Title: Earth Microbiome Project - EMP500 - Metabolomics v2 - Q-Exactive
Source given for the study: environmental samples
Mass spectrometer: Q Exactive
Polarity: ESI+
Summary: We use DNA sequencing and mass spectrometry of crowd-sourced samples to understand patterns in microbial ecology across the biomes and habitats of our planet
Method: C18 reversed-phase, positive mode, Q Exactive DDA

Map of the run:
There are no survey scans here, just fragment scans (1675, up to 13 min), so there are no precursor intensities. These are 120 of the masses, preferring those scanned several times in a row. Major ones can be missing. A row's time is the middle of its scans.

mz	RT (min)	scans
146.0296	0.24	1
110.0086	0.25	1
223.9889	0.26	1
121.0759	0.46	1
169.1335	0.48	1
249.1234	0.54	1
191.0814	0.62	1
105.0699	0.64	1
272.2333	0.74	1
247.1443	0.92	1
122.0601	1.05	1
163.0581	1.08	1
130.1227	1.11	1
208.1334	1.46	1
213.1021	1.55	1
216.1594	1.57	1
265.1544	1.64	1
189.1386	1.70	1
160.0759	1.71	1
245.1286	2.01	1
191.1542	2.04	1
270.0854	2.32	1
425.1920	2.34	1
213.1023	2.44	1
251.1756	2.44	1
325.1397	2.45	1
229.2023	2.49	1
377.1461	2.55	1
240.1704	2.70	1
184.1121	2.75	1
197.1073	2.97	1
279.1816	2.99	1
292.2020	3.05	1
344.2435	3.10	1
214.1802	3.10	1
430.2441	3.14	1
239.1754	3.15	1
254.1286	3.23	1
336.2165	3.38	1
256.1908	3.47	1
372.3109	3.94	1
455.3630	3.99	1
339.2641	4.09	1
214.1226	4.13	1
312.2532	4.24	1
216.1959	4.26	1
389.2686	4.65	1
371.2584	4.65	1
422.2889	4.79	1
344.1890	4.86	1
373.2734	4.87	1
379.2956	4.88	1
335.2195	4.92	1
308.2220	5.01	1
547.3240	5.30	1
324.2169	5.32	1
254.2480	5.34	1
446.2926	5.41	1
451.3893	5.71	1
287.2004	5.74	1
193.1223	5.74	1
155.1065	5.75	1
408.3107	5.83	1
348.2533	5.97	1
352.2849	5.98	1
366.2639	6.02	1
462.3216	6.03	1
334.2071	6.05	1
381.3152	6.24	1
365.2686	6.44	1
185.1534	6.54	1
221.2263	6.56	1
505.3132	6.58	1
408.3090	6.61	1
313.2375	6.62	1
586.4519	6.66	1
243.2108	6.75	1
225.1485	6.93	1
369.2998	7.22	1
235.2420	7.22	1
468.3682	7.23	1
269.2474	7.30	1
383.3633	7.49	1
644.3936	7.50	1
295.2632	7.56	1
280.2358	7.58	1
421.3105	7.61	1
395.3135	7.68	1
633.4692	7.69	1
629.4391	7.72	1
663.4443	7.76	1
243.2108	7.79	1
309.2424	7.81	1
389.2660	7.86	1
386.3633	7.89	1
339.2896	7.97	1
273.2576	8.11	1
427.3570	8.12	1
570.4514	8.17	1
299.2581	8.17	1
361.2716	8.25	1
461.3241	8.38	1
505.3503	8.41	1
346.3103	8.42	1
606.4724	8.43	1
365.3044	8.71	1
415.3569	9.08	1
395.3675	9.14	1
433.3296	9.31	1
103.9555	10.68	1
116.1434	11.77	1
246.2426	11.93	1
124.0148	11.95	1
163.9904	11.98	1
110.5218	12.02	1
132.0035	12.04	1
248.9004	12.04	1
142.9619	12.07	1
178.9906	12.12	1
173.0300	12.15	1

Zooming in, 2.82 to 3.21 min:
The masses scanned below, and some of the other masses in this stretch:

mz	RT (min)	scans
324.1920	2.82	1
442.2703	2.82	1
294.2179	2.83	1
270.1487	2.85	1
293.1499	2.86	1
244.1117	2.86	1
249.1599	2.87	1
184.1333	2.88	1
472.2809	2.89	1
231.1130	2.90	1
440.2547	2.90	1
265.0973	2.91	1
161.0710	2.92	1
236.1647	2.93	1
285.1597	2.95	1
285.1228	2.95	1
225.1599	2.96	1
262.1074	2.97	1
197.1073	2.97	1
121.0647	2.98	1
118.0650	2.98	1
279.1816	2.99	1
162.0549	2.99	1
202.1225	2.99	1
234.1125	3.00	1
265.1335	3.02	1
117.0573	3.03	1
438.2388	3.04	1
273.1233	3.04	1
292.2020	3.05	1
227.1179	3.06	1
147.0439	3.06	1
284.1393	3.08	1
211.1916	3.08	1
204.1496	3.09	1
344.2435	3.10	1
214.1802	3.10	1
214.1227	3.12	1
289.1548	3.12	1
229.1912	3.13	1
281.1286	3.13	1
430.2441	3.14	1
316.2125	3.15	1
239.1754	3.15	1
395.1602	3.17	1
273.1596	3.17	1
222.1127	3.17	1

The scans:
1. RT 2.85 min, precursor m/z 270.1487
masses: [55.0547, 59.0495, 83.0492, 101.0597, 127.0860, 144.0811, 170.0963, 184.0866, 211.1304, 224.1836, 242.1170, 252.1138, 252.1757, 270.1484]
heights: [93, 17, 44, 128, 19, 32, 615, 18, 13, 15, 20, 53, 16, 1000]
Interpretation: Ion C17H20NO2+, likely [M]+ of C17H20NO2; structure open.
Candidates for C17H20NO2 [M]+, with the chance of each:
O=C(O)CCCC[n+]1ccc(Cc2ccccc2)cc1 (in silico): 0.09
O=C(O)CCCC[n+]1cccc(Cc2ccccc2)c1 (in silico): 0.08
other: 0.83
Peak assignments:
270.1484 = C17H20NO2+ precursor
170.0963 = C12H12N+ (C5H8O2 lost)
144.0811 = C10H10N+ (C7H10O2 lost)
101.0597 = C5H9O2+ (C12H11N lost)
83.0492 = C5H7O+ (C12H13NO lost)
55.0547 = C4H7+

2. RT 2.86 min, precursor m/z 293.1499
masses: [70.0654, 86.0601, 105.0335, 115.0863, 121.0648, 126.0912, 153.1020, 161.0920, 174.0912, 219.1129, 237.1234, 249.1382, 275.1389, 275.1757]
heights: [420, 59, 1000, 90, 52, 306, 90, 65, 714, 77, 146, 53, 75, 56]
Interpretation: Ion C15H21N2O4+, likely [M+H]+ of C15H20N2O4; structure open.
Candidates for C15H20N2O4 [M+H]+, with the chance of each:
2-benzamido-5-(propanoylamino)pentanoic acid, CCC(=O)NCCCC(NC(=O)c1ccccc1)C(=O)O: 0.17
CCC(=O)NC(CCCNC(=O)c1ccccc1)C(=O)O (in silico): 0.14
other: 0.69
Peak assignments:
275.1389 = C15H19N2O3+ (H2O lost)
237.1234 = C12H17N2O3+ (C3H4O lost)
219.1129 = C12H15N2O2+ (C3H6O2 lost)
174.0912 = C11H12NO+ (C4H9NO3 lost)
161.0920 = C6H13N2O3+ (C9H8O lost)
153.1020 = C8H13N2O+ (C7H8O3 lost)
126.0912 = C7H12NO+ (C8H9NO3 lost)
121.0648 = C8H9O+ (C7H12N2O3 lost)
115.0863 = C5H11N2O+ (C10H10O3 lost)
105.0335 = C7H5O+ (C8H16N2O3 lost)
86.0601 = C4H8NO+
70.0654 = C4H8N+

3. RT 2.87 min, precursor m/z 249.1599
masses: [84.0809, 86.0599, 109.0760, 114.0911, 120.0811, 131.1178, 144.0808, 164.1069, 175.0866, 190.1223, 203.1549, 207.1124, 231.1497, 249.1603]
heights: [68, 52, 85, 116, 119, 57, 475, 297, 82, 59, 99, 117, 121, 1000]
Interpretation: Tentative composition C14H21N2O2+.
Peak assignments:
249.1603 = C14H21N2O2+ precursor
231.1497 = C14H19N2O+ (H2O lost)
207.1124 = C11H15N2O2+ (C3H6 lost)
203.1549 = C13H19N2+ (CH2O2 lost)
190.1223 = C12H16NO+ (C2H5NO lost)
175.0866 = C10H11N2O+ (C4H10O lost)
164.1069 = C10H14NO+ (C4H7NO lost)
144.0808 = C10H10N+ (C4H11NO2 lost)
131.1178 = C6H15N2O+ (C8H6O lost)
120.0811 = C8H10N+ (C6H11NO2 lost)
114.0911 = C6H12NO+ (C8H9NO lost)
109.0760 = C6H9N2+ (C8H12O2 lost)
86.0599 = C4H8NO+ (C10H13NO lost)
84.0809 = C5H10N+ (C9H11NO2 lost)

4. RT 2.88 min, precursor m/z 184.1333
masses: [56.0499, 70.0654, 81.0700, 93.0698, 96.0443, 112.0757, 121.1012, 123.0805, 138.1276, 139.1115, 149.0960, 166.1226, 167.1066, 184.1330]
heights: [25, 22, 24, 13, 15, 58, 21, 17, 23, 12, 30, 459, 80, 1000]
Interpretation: Ion C10H18NO2+, likely [M+H]+ of C10H17NO2; structure open.
Peak assignments:
184.1330 = C10H18NO2+ precursor
167.1066 = C10H15O2+ (NH3 lost)
166.1226 = C10H16NO+ (H2O lost)
149.0960 = C10H13O+ (H2O + NH3 lost)
138.1276 = C9H16N+ (CH2O2 lost)
112.0757 = C6H10NO+ (C4H8O lost)
81.0700 = C6H9+ (C4H9NO2 lost)
70.0654 = C4H8N+ (C6H10O2 lost)
56.0499 = C3H6N+ (C7H12O2 lost)

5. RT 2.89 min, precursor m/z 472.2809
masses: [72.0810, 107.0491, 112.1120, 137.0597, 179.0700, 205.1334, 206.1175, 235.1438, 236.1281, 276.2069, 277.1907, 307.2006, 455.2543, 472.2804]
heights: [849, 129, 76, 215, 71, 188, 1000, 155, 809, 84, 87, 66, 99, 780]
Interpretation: Ion C26H38N3O5+, likely [M+H]+ of C26H37N3O5; structure open.
Candidates for C26H37N3O5 [M+H]+, with the chance of each:
COc1cc(CCC(=O)NCCCN(CCCCN)C(=O)CCc2ccc(O)cc2)ccc1O (in silico): 0.12
COc1cc(CCC(=O)N(CCCCN)CCCNC(=O)CCc2ccc(O)cc2)ccc1O (in silico): 0.05
other: 0.83
Peak assignments:
472.2804 = C26H38N3O5+ precursor
455.2543 = C26H35N2O5+ (NH3 lost)
307.2006 = C17H27N2O3+ (C9H11NO2 lost)
277.1907 = C16H25N2O2+ (C10H13NO3 lost)
276.2069 = C16H26N3O+ (C10H12O4 lost)
236.1281 = C13H18NO3+
235.1438 = C13H19N2O2+
206.1175 = C12H16NO2+
205.1334 = C12H17N2O+
179.0700 = C10H11O3+
137.0597 = C8H9O2+
112.1120 = C7H14N+
107.0491 = C7H7O+
72.0810 = C4H10N+

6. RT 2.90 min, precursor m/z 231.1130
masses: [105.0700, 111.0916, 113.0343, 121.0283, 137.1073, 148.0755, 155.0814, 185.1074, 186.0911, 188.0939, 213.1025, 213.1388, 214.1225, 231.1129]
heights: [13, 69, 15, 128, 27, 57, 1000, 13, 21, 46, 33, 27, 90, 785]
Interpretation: Ion C13H15N2O2+, likely [M+H]+ of C13H14N2O2; structure open.
Peak assignments:
231.1129 = C13H15N2O2+ precursor
155.0814 = C7H11N2O2+ (C6H4 lost)
148.0755 = C9H10NO+ (C4H5NO lost)
121.0283 = C7H5O2+ (C6H10N2 lost)
111.0916 = C6H11N2+ (C7H4O2 lost)

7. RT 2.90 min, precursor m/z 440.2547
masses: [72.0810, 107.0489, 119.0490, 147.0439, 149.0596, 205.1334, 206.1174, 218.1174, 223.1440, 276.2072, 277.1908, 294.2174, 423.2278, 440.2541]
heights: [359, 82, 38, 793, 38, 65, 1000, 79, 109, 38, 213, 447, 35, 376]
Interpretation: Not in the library, but it fragments like Dicoumaroyl Spermidine (O=C(C=Cc1ccc(O)cc1)NCCCCNCCCNC(=O)C=Cc1ccc(O)cc1) offset by +2.0157 = +H2. (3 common, 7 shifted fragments) Ion C25H34N3O4+, neutral C25H33N3O4. The scaffold is a hypothesis.
Peak assignments:
440.2541 = C25H34N3O4+ precursor
423.2278 = C25H31N2O4+ (NH3 lost)
294.2174 = C16H28N3O2+ (C9H6O2 lost)
277.1908 = C16H25N2O2+ (C9H9NO2 lost)
276.2072 = C16H26N3O+ (C9H8O3 lost)
223.1440 = C12H19N2O2+
206.1174 = C12H16NO2+
205.1334 = C12H17N2O+
149.0596 = C9H9O2+
147.0439 = C9H7O2+
119.0490 = C8H7O+
72.0810 = C4H10N+

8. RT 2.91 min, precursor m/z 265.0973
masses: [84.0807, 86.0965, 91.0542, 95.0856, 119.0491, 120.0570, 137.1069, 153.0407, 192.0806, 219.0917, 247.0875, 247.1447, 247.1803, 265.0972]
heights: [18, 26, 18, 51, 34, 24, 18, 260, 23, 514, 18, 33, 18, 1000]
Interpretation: Ion C16H13N2O2+, likely [M+H]+ of C16H12N2O2; structure open.
Peak assignments:
265.0972 = C16H13N2O2+ precursor
219.0917 = C15H11N2+ (CH2O2 lost)
192.0806 = C14H10N+ (C2H3NO2 lost)
119.0491 = C8H7O+ (C8H6N2O lost)

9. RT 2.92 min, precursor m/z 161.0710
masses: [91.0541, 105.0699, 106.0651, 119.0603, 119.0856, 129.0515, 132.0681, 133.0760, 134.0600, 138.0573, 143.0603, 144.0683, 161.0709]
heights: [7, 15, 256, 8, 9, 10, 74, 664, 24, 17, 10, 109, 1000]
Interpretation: Ion C9H9N2O+, likely [M+H]+ of C9H8N2O; structure open.
Candidates for C9H8N2O [M+H]+, with the chance of each:
N-(1H-indol-3-yl)formamide, O=CNc1c[nH]c2ccccc12: 0.20
4-(1,3-oxazol-5-yl)aniline, Nc1ccc(-c2cnco2)cc1: 0.04
other: 0.76
Peak assignments:
161.0709 = C9H9N2O+ precursor
144.0683 = C9H8N2+•
133.0760 = C8H9N2+ (CO lost)
132.0681 = C8H8N2+•
106.0651 = C7H8N+ (C2HNO lost)

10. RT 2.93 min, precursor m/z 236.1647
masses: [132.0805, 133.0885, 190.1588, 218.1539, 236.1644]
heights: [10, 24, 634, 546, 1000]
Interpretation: Ion C14H22NO2+, likely [M+H]+ of C14H21NO2; structure open.
Peak assignments:
236.1644 = C14H22NO2+ precursor
218.1539 = C14H20NO+ (H2O lost)
190.1588 = C13H20N+ (CH2O2 lost)

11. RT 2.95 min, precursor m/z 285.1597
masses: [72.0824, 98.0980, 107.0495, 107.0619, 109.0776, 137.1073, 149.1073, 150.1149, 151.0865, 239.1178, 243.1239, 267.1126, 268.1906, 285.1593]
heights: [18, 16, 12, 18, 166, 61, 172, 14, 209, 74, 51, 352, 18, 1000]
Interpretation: Ion C17H21N2O2+, likely [M+H]+ of C17H20N2O2; structure open.

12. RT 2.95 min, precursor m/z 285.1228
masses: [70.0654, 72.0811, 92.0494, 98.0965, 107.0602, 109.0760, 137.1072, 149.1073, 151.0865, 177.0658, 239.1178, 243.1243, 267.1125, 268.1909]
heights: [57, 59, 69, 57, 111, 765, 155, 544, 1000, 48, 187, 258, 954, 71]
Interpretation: Tentative composition C16H17N2O3+.
Peak assignments:
267.1125 = C16H15N2O2+ (H2O lost)
239.1178 = C15H15N2O+ (CH2O2 lost)
177.0658 = C9H9N2O2+ (C7H8O lost)
151.0865 = C8H11N2O+ (C8H6O2 lost)
149.1073 = C9H13N2+ (C7H4O3 lost)
137.1072 = C8H13N2+ (C8H4O3 lost)
109.0760 = C6H9N2+ (C10H8O3 lost)
107.0602 = C6H7N2+ (C10H10O3 lost)
98.0965 = C6H12N+ (C10H5NO3 lost)
92.0494 = C6H6N+ (C10H11NO3 lost)
72.0811 = C4H10N+
70.0654 = C4H8N+

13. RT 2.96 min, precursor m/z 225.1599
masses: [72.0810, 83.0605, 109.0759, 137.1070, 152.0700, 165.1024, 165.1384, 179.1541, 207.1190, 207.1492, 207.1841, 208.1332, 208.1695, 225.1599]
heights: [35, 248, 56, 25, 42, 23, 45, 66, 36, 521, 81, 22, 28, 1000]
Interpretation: Ion C12H21N2O2+, likely [M+H]+ of C12H20N2O2; structure open.
Peak assignments:
225.1599 = C12H21N2O2+ precursor
208.1332 = C12H18NO2+ (NH3 lost)
207.1492 = C12H19N2O+ (H2O lost)
179.1541 = C11H19N2+ (CH2O2 lost)
165.1384 = C10H17N2+ (C2H4O2 lost)
165.1024 = C9H13N2O+ (C3H8O lost)
152.0700 = C8H10NO2+ (C4H11N lost)
137.1070 = C8H13N2+ (C4H8O2 lost)
109.0759 = C6H9N2+ (C6H12O2 lost)
83.0605 = C4H7N2+ (C8H14O2 lost)
72.0810 = C4H10N+ (C8H11NO2 lost)

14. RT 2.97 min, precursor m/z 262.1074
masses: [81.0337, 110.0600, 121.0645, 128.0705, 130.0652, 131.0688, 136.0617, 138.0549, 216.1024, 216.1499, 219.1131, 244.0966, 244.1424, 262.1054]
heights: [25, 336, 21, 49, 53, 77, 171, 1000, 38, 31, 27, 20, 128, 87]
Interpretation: Ion C14H16NO4+, likely [M+H]+ of C14H15NO4; structure open.
Peak assignments:
262.1054 = C14H16NO4+ precursor
138.0549 = C7H8NO2+ (C7H8O2 lost)
130.0652 = C9H8N+ (C5H8O4 lost)
128.0705 = C6H10NO2+ (C8H6O2 lost)
110.0600 = C6H8NO+ (C8H8O3 lost)

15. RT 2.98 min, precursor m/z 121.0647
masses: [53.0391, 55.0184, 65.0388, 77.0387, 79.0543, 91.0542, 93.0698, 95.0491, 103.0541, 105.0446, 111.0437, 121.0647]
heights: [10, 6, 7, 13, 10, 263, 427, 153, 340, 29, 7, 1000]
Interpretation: The ion is C8H9O+.
Peak assignments:
121.0647 = C8H9O+ precursor
103.0541 = C8H7+ (H2O lost)
95.0491 = C6H7O+ (C2H2 lost)
93.0698 = C7H9+ (CO lost)
91.0542 = C7H7+ (CH2O lost)

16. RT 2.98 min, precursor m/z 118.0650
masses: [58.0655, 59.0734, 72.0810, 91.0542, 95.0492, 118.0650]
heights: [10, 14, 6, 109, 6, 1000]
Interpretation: The ion is C8H8N+. Possibly formed in the source.
Peak assignments:
118.0650 = C8H8N+ precursor
91.0542 = C7H7+ (HCN lost)

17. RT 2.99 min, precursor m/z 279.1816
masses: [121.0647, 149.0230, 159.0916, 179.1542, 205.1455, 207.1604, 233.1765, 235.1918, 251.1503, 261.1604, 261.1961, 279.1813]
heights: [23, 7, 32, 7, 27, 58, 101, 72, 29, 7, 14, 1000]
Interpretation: Ion C14H23N4O2+, likely [M+H]+ of C14H22N4O2; structure open.
Peak assignments:
279.1813 = C14H23N4O2+ precursor
251.1503 = C12H19N4O2+ (C2H4 lost)
235.1918 = C13H23N4+ (CO2 lost)
233.1765 = C13H21N4+ (CH2O2 lost)
207.1604 = C11H19N4+ (C3H4O2 lost)
205.1455 = C11H17N4+ (C3H6O2 lost)
179.1542 = C11H19N2+ (C3H4N2O2 lost)
159.0916 = C10H11N2+ (C4H12N2O2 lost)
121.0647 = C8H9O+ (C6H14N4O lost)

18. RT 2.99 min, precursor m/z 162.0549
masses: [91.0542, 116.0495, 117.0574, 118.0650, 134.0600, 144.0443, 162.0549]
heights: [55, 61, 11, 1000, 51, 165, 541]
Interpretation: Indole-3-carboxylic acid, C9H7NO2, [M+H]+, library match (level 2). SMILES O=C(O)c1c[nH]c2ccccc12.
Peak assignments:
162.0549 = C9H8NO2+ precursor
144.0443 = C9H6NO+ (H2O lost)
134.0600 = C8H8NO+ (CO lost)
118.0650 = C8H8N+ (CO2 lost)
116.0495 = C8H6N+ (CH2O2 lost)
91.0542 = C7H7+ (C2HNO2 lost)

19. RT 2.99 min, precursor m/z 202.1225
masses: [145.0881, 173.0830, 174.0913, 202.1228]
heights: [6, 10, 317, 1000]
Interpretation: Ion C13H16NO+, likely [M+H]+ of C13H15NO; structure open. Class: Quinolines and derivatives.
Candidates for C13H15NO [M+H]+, with the chance of each:
6-ethoxy-2,4-dimethylquinoline, CCOc1ccc2nc(C)cc(C)c2c1: 0.47
4-ethoxy-3,8-dimethylquinoline, CCOc1c(C)cnc2c(C)cccc12: 0.15
other: 0.38
Peak assignments:
202.1228 = C13H16NO+ precursor
174.0913 = C11H12NO+ (C2H4 lost)

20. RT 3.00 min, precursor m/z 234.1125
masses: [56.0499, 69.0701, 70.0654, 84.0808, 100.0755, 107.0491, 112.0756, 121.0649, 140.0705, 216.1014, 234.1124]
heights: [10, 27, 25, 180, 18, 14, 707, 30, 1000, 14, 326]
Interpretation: Ion C13H16NO3+, likely [M+H]+ of C13H15NO3; structure open.
Candidates for C13H15NO3 [M+H]+, with the chance of each:
1-(2-phenoxyethyl)piperidine-2,6-dione, O=C1CCCC(=O)N1CCOc1ccccc1: 0.17
other: 0.83
Peak assignments:
234.1124 = C13H16NO3+ precursor
140.0705 = C7H10NO2+ (C6H6O lost)
112.0756 = C6H10NO+ (C7H6O2 lost)
84.0808 = C5H10N+ (C8H6O3 lost)

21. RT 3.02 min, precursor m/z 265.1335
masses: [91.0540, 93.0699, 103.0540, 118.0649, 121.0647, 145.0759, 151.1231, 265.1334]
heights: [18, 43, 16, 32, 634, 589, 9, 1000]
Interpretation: Ion C17H17N2O+, likely [M+H]+ of C17H16N2O; structure open.
Candidates for C17H16N2O [M+H]+, with the chance of each:
Oc1ccc(CCN=Cc2c[nH]c3ccccc23)cc1 (in silico): 0.13
other: 0.87
Peak assignments:
265.1334 = C17H17N2O+ precursor
145.0759 = C9H9N2+ (C8H8O lost)
121.0647 = C8H9O+ (C9H8N2 lost)
118.0649 = C8H8N+ (C9H9NO lost)
93.0699 = C7H9+ (C10H8N2O lost)

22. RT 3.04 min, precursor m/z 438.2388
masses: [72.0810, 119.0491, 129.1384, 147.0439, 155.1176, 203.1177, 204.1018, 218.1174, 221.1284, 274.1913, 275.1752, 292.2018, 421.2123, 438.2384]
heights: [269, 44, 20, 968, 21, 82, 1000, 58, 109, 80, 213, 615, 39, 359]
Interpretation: [M+H]+ of C25H31N3O4. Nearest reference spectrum Dicoumaroyl Spermidine, C(=O)(C=Cc1ccc(O)cc1)NCCCNCCCCNC(=O)C=Cc1ccc(O)cc1; the fit is partial, so an isomer is as likely.
Peak assignments:
438.2384 = C25H32N3O4+ precursor
421.2123 = C25H29N2O4+ (NH3 lost)
292.2018 = C16H26N3O2+ (C9H6O2 lost)
275.1752 = C16H23N2O2+ (C9H9NO2 lost)
274.1913 = C16H24N3O+ (C9H8O3 lost)
221.1284 = C12H17N2O2+
204.1018 = C12H14NO2+
203.1177 = C12H15N2O+
147.0439 = C9H7O2+
129.1384 = C7H17N2+
119.0491 = C8H7O+
72.0810 = C4H10N+

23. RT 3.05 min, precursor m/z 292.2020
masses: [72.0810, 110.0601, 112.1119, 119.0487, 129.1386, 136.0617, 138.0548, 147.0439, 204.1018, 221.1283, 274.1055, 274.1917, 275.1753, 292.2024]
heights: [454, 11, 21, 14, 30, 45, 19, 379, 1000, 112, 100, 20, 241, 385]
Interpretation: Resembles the [M+H]+ spectrum of a known compound (NCCCCNCCCNC(=O)C=Cc1ccccc1, m/z 276.2070); the precursor differs by +O. (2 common, 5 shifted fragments) Likely C16H25N3O2, observed as [M+H]+. Most simply an extra oxygen (hydroxylated or oxidized form), position undetermined. The link is tentative.
Peak assignments:
292.2024 = C16H26N3O2+ precursor
275.1753 = C16H23N2O2+ (NH3 lost)
221.1283 = C12H17N2O2+ (C4H9N lost)
204.1018 = C12H14NO2+ (C4H12N2 lost)
147.0439 = C9H7O2+ (C7H19N3 lost)
119.0487 = C8H7O+ (C8H19N3O lost)
112.1119 = C7H14N+ (C9H12N2O2 lost)
72.0810 = C4H10N+

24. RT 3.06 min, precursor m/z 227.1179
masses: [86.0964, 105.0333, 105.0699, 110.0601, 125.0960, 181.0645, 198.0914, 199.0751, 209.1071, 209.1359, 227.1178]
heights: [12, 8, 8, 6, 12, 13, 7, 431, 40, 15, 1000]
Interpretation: The ion is C14H15N2O+. A better scan would help confirm this.

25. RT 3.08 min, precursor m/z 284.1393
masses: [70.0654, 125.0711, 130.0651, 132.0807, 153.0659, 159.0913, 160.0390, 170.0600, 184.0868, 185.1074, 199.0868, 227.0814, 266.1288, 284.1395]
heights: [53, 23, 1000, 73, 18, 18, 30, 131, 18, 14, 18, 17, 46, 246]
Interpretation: Level 2: cyclo(L-Trp-L-Pro) | C16H17N3O2 | [M+H]+ | O=C1NC(Cc2c[nH]c3ccccc23)C(=O)N2CCCC12.
Peak assignments:
284.1395 = C16H18N3O2+ precursor
170.0600 = C11H8NO+ (C5H10N2O lost)
159.0913 = C10H11N2+ tryptophan immonium
153.0659 = C7H9N2O2+ from *C1NC(=O)C2CCCN2C1=O
132.0807 = C9H10N+ from *Cc1c[nH]c2ccccc12
130.0651 = C9H8N+ indolylmethyl (quinolinium)
125.0711 = C6H9N2O+ (C10H9NO lost)
70.0654 = C4H8N+ pyrrolinium (proline/pyrrolidine immonium)

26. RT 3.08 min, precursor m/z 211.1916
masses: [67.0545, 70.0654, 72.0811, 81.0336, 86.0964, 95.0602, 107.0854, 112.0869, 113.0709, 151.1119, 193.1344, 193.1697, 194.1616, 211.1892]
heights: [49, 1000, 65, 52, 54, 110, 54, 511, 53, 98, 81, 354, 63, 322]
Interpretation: The ion is C11H23N4+.
Peak assignments:
211.1892 = C11H23N4+ precursor
112.0869 = C5H10N3+ (C6H13N lost)
107.0854 = C8H11+ (C3H12N4 lost)
95.0602 = C5H7N2+ (C6H16N2 lost)
86.0964 = C5H12N+ (C6H11N3 lost)
72.0811 = C4H10N+ (C7H13N3 lost)
70.0654 = C4H8N+ (C7H15N3 lost)
67.0545 = C5H7+ (C6H16N4 lost)

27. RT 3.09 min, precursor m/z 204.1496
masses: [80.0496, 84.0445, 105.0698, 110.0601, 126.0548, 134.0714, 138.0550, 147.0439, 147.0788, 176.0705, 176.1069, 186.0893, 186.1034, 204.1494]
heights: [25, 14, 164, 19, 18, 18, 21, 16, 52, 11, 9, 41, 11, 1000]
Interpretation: Tentative composition C12H18N3+.
Peak assignments:
204.1494 = C12H18N3+ precursor
147.0788 = C8H9N3+•
134.0714 = C7H8N3+ (C5H10 lost)
105.0698 = C8H9+ (C4H9N3 lost)
80.0496 = C5H6N+ (C7H12N2 lost)

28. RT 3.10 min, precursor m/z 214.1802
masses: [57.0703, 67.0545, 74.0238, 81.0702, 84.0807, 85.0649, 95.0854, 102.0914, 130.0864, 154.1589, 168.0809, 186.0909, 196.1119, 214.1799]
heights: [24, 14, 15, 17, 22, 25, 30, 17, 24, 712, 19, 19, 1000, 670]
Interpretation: Tentative composition C12H24NO2+.

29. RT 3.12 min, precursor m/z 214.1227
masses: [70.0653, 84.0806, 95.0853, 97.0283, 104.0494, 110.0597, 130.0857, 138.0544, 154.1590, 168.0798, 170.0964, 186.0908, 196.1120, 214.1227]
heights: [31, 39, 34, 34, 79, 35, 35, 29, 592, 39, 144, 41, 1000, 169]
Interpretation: Ion C14H16NO+, likely [M+H]+ of C14H15NO; structure open.
Peak assignments:
214.1227 = C14H16NO+ precursor
196.1120 = C14H14N+ (H2O lost)
186.0908 = C12H12NO+ (C2H4 lost)
170.0964 = C12H12N+ (C2H4O lost)
104.0494 = C7H6N+ (C7H10O lost)

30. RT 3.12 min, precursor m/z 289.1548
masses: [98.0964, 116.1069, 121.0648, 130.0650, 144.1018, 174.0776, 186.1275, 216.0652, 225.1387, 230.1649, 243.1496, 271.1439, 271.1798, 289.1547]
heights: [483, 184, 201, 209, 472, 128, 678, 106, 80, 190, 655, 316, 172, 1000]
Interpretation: Ion C16H21N2O3+, likely [M+H]+ of C16H20N2O3; structure open.
Candidates for C16H20N2O3 [M+H]+, with the chance of each:
CCC(C)C(NCC(=O)c1c[nH]c2ccccc12)C(=O)O (in silico): 0.15
other: 0.85
Peak assignments:
289.1547 = C16H21N2O3+ precursor
271.1439 = C16H19N2O2+ (H2O lost)
243.1496 = C15H19N2O+ (CH2O2 lost)
225.1387 = C15H17N2+ (CH2O2 + H2O lost)
216.0652 = C12H10NO3+ (C4H11N lost)
186.1275 = C13H16N+ (C3H5NO3 lost)
144.1018 = C7H14NO2+ (C9H7NO lost)
130.0650 = C9H8N+ (C7H13NO3 lost)
121.0648 = C8H9O+ (C8H12N2O2 lost)
116.1069 = C6H14NO+ (C10H7NO2 lost)
98.0964 = C6H12N+ (C10H9NO3 lost)

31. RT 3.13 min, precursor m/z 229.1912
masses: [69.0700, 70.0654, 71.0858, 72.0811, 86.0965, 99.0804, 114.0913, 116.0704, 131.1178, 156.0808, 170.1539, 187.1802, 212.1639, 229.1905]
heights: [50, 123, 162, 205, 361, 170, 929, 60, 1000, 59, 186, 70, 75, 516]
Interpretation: Ion C12H25N2O2+, likely [M+H]+ of C12H24N2O2; structure open.
Candidates for C12H24N2O2 [M+H]+, with the chance of each:
CCCCCC(=O)NCCCCNC(C)=O (in silico): 0.17
other: 0.83
Peak assignments:
229.1905 = C12H25N2O2+ precursor
212.1639 = C12H22NO2+ (NH3 lost)
187.1802 = C10H23N2O+ (C2H2O lost)
170.1539 = C10H20NO+ (C2H5NO lost)
131.1178 = C6H15N2O+ (C6H10O lost)
116.0704 = C5H10NO2+ (C7H15N lost)
114.0913 = C6H12NO+ (C6H13NO lost)
99.0804 = C6H11O+ (C6H14N2O lost)
86.0965 = C5H12N+ (C7H13NO2 lost)
72.0811 = C4H10N+ (C8H15NO2 lost)
71.0858 = C5H11+ (C7H14N2O2 lost)
70.0654 = C4H8N+ (C8H17NO2 lost)
69.0700 = C5H9+ (C7H16N2O2 lost)

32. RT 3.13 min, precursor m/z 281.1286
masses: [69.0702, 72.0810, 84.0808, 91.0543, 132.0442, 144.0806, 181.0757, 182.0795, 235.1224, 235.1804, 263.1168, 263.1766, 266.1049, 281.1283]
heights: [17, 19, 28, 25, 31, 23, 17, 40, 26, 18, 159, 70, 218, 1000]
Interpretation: The ion is C17H17N2O2+.
Peak assignments:
281.1283 = C17H17N2O2+ precursor
266.1049 = C16H14N2O2+•
235.1224 = C16H15N2+ (CH2O2 lost)
181.0757 = C12H9N2+ (C5H8O2 lost)
144.0806 = C10H10N+ (C7H7NO2 lost)
132.0442 = C8H6NO+ (C9H11NO lost)
91.0543 = C7H7+ (C10H10N2O2 lost)
84.0808 = C5H10N+ (C12H7NO2 lost)
72.0810 = C4H10N+
69.0702 = C5H9+

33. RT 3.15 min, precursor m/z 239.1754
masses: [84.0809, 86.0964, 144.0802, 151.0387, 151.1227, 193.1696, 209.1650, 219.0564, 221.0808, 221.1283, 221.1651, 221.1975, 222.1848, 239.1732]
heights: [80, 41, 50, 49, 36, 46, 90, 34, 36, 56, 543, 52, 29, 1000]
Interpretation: The ion is C13H23N2O2+.
Peak assignments:
239.1732 = C13H23N2O2+ precursor
221.1651 = C13H21N2O+ (H2O lost)
209.1650 = C12H21N2O+ (CH2O lost)
193.1696 = C12H21N2+ (CH2O2 lost)
151.1227 = C9H15N2+ (C4H8O2 lost)
144.0802 = C10H10N+
86.0964 = C5H12N+ (C8H11NO2 lost)
84.0809 = C5H10N+ (C8H13NO2 lost)

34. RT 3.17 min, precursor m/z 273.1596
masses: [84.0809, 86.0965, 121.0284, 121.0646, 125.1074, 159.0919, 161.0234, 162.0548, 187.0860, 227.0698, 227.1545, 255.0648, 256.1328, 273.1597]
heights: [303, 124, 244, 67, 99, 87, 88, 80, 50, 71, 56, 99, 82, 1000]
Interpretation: Tentative composition C16H21N2O2+.
Peak assignments:
273.1597 = C16H21N2O2+ precursor
256.1328 = C16H18NO2+ (NH3 lost)
227.1545 = C15H19N2+ (CH2O2 lost)
187.0860 = C11H11N2O+ (C5H10O lost)
162.0548 = C9H8NO2+ (C7H13N lost)
159.0919 = C10H11N2+ (C6H10O2 lost)
125.1074 = C7H13N2+ (C9H8O2 lost)
121.0646 = C8H9O+ (C8H12N2O lost)
121.0284 = C7H5O2+ (C9H16N2 lost)
86.0965 = C5H12N+ (C11H9NO2 lost)
84.0809 = C5H10N+ (C11H11NO2 lost)

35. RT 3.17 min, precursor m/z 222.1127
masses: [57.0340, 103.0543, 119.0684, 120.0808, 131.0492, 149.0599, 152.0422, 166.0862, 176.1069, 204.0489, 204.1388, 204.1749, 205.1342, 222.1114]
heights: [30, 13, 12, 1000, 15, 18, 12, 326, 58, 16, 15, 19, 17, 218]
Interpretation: Level 2: C12H15NO3 | [M+H]+ | c1cccc(CC(NC(=O)CC)C(=O)O)c1.
Peak assignments:
222.1114 = C12H16NO3+ precursor
176.1069 = C11H14NO+ (CH2O2 lost)
166.0862 = C9H12NO2+ from *NC(Cc1ccccc1)C(=O)O
149.0599 = C9H9O2+ from *C(Cc1ccccc1)C(=O)O
131.0492 = C9H7O+ (C3H9NO2 lost)
120.0808 = C8H10N+ phenylalanine immonium
103.0543 = C8H7+ (C4H9NO3 lost)
57.0340 = C3H5O+ (C9H11NO2 lost)

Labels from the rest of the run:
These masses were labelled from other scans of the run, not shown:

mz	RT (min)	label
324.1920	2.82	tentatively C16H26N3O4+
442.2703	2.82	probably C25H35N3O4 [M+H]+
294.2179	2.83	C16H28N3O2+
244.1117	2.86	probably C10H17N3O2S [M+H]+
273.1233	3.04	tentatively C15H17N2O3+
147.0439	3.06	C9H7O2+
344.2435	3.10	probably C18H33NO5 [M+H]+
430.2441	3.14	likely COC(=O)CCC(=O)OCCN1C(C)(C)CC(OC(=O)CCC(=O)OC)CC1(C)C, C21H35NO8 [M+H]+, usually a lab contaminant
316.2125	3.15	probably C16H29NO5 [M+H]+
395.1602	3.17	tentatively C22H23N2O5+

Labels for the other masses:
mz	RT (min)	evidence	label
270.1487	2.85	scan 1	probably C17H20NO2 [M]+
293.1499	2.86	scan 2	probably C15H20N2O4 [M+H]+
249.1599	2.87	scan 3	tentatively C14H21N2O2+
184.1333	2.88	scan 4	probably C10H17NO2 [M+H]+
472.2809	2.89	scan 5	probably C26H37N3O5 [M+H]+
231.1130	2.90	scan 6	probably C13H14N2O2 [M+H]+
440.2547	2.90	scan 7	C25H34N3O4+
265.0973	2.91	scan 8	probably C16H12N2O2 [M+H]+
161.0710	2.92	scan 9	probably C9H8N2O [M+H]+
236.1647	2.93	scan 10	probably C14H21NO2 [M+H]+
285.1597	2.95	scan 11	probably C17H20N2O2 [M+H]+
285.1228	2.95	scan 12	tentatively C16H17N2O3+
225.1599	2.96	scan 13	probably C12H20N2O2 [M+H]+
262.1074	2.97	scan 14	probably C14H15NO4 [M+H]+
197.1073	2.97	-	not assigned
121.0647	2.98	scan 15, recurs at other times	C8H9O+ (perhaps background, or a peak's tail)
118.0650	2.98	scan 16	C8H8N+
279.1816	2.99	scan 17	probably C14H22N4O2 [M+H]+
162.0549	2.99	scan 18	putatively Indole-3-carboxylic acid, C9H7NO2 [M+H]+
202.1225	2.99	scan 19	probably C13H15NO [M+H]+
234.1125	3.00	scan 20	probably C13H15NO3 [M+H]+
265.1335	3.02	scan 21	probably C17H16N2O [M+H]+
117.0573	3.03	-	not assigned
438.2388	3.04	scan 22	tentatively Dicoumaroyl Spermidine or an isomer, C25H31N3O4 [M+H]+
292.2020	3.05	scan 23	probably C16H25N3O2 [M+H]+
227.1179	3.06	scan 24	probably C14H15N2O+
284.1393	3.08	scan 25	putatively cyclo(L-Trp-L-Pro), C16H17N3O2 [M+H]+
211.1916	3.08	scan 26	C11H23N4+
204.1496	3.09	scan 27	tentatively C12H18N3+
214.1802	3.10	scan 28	tentatively C12H24NO2+
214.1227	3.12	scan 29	probably C14H15NO [M+H]+
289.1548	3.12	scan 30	probably C16H20N2O3 [M+H]+
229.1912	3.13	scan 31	probably C12H24N2O2 [M+H]+
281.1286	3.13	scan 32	C17H17N2O2+
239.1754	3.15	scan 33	C13H23N2O2+
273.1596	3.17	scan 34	tentatively C16H21N2O2+
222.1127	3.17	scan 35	putatively CCC(=O)NC(Cc1ccccc1)C(=O)O, C12H15NO3 [M+H]+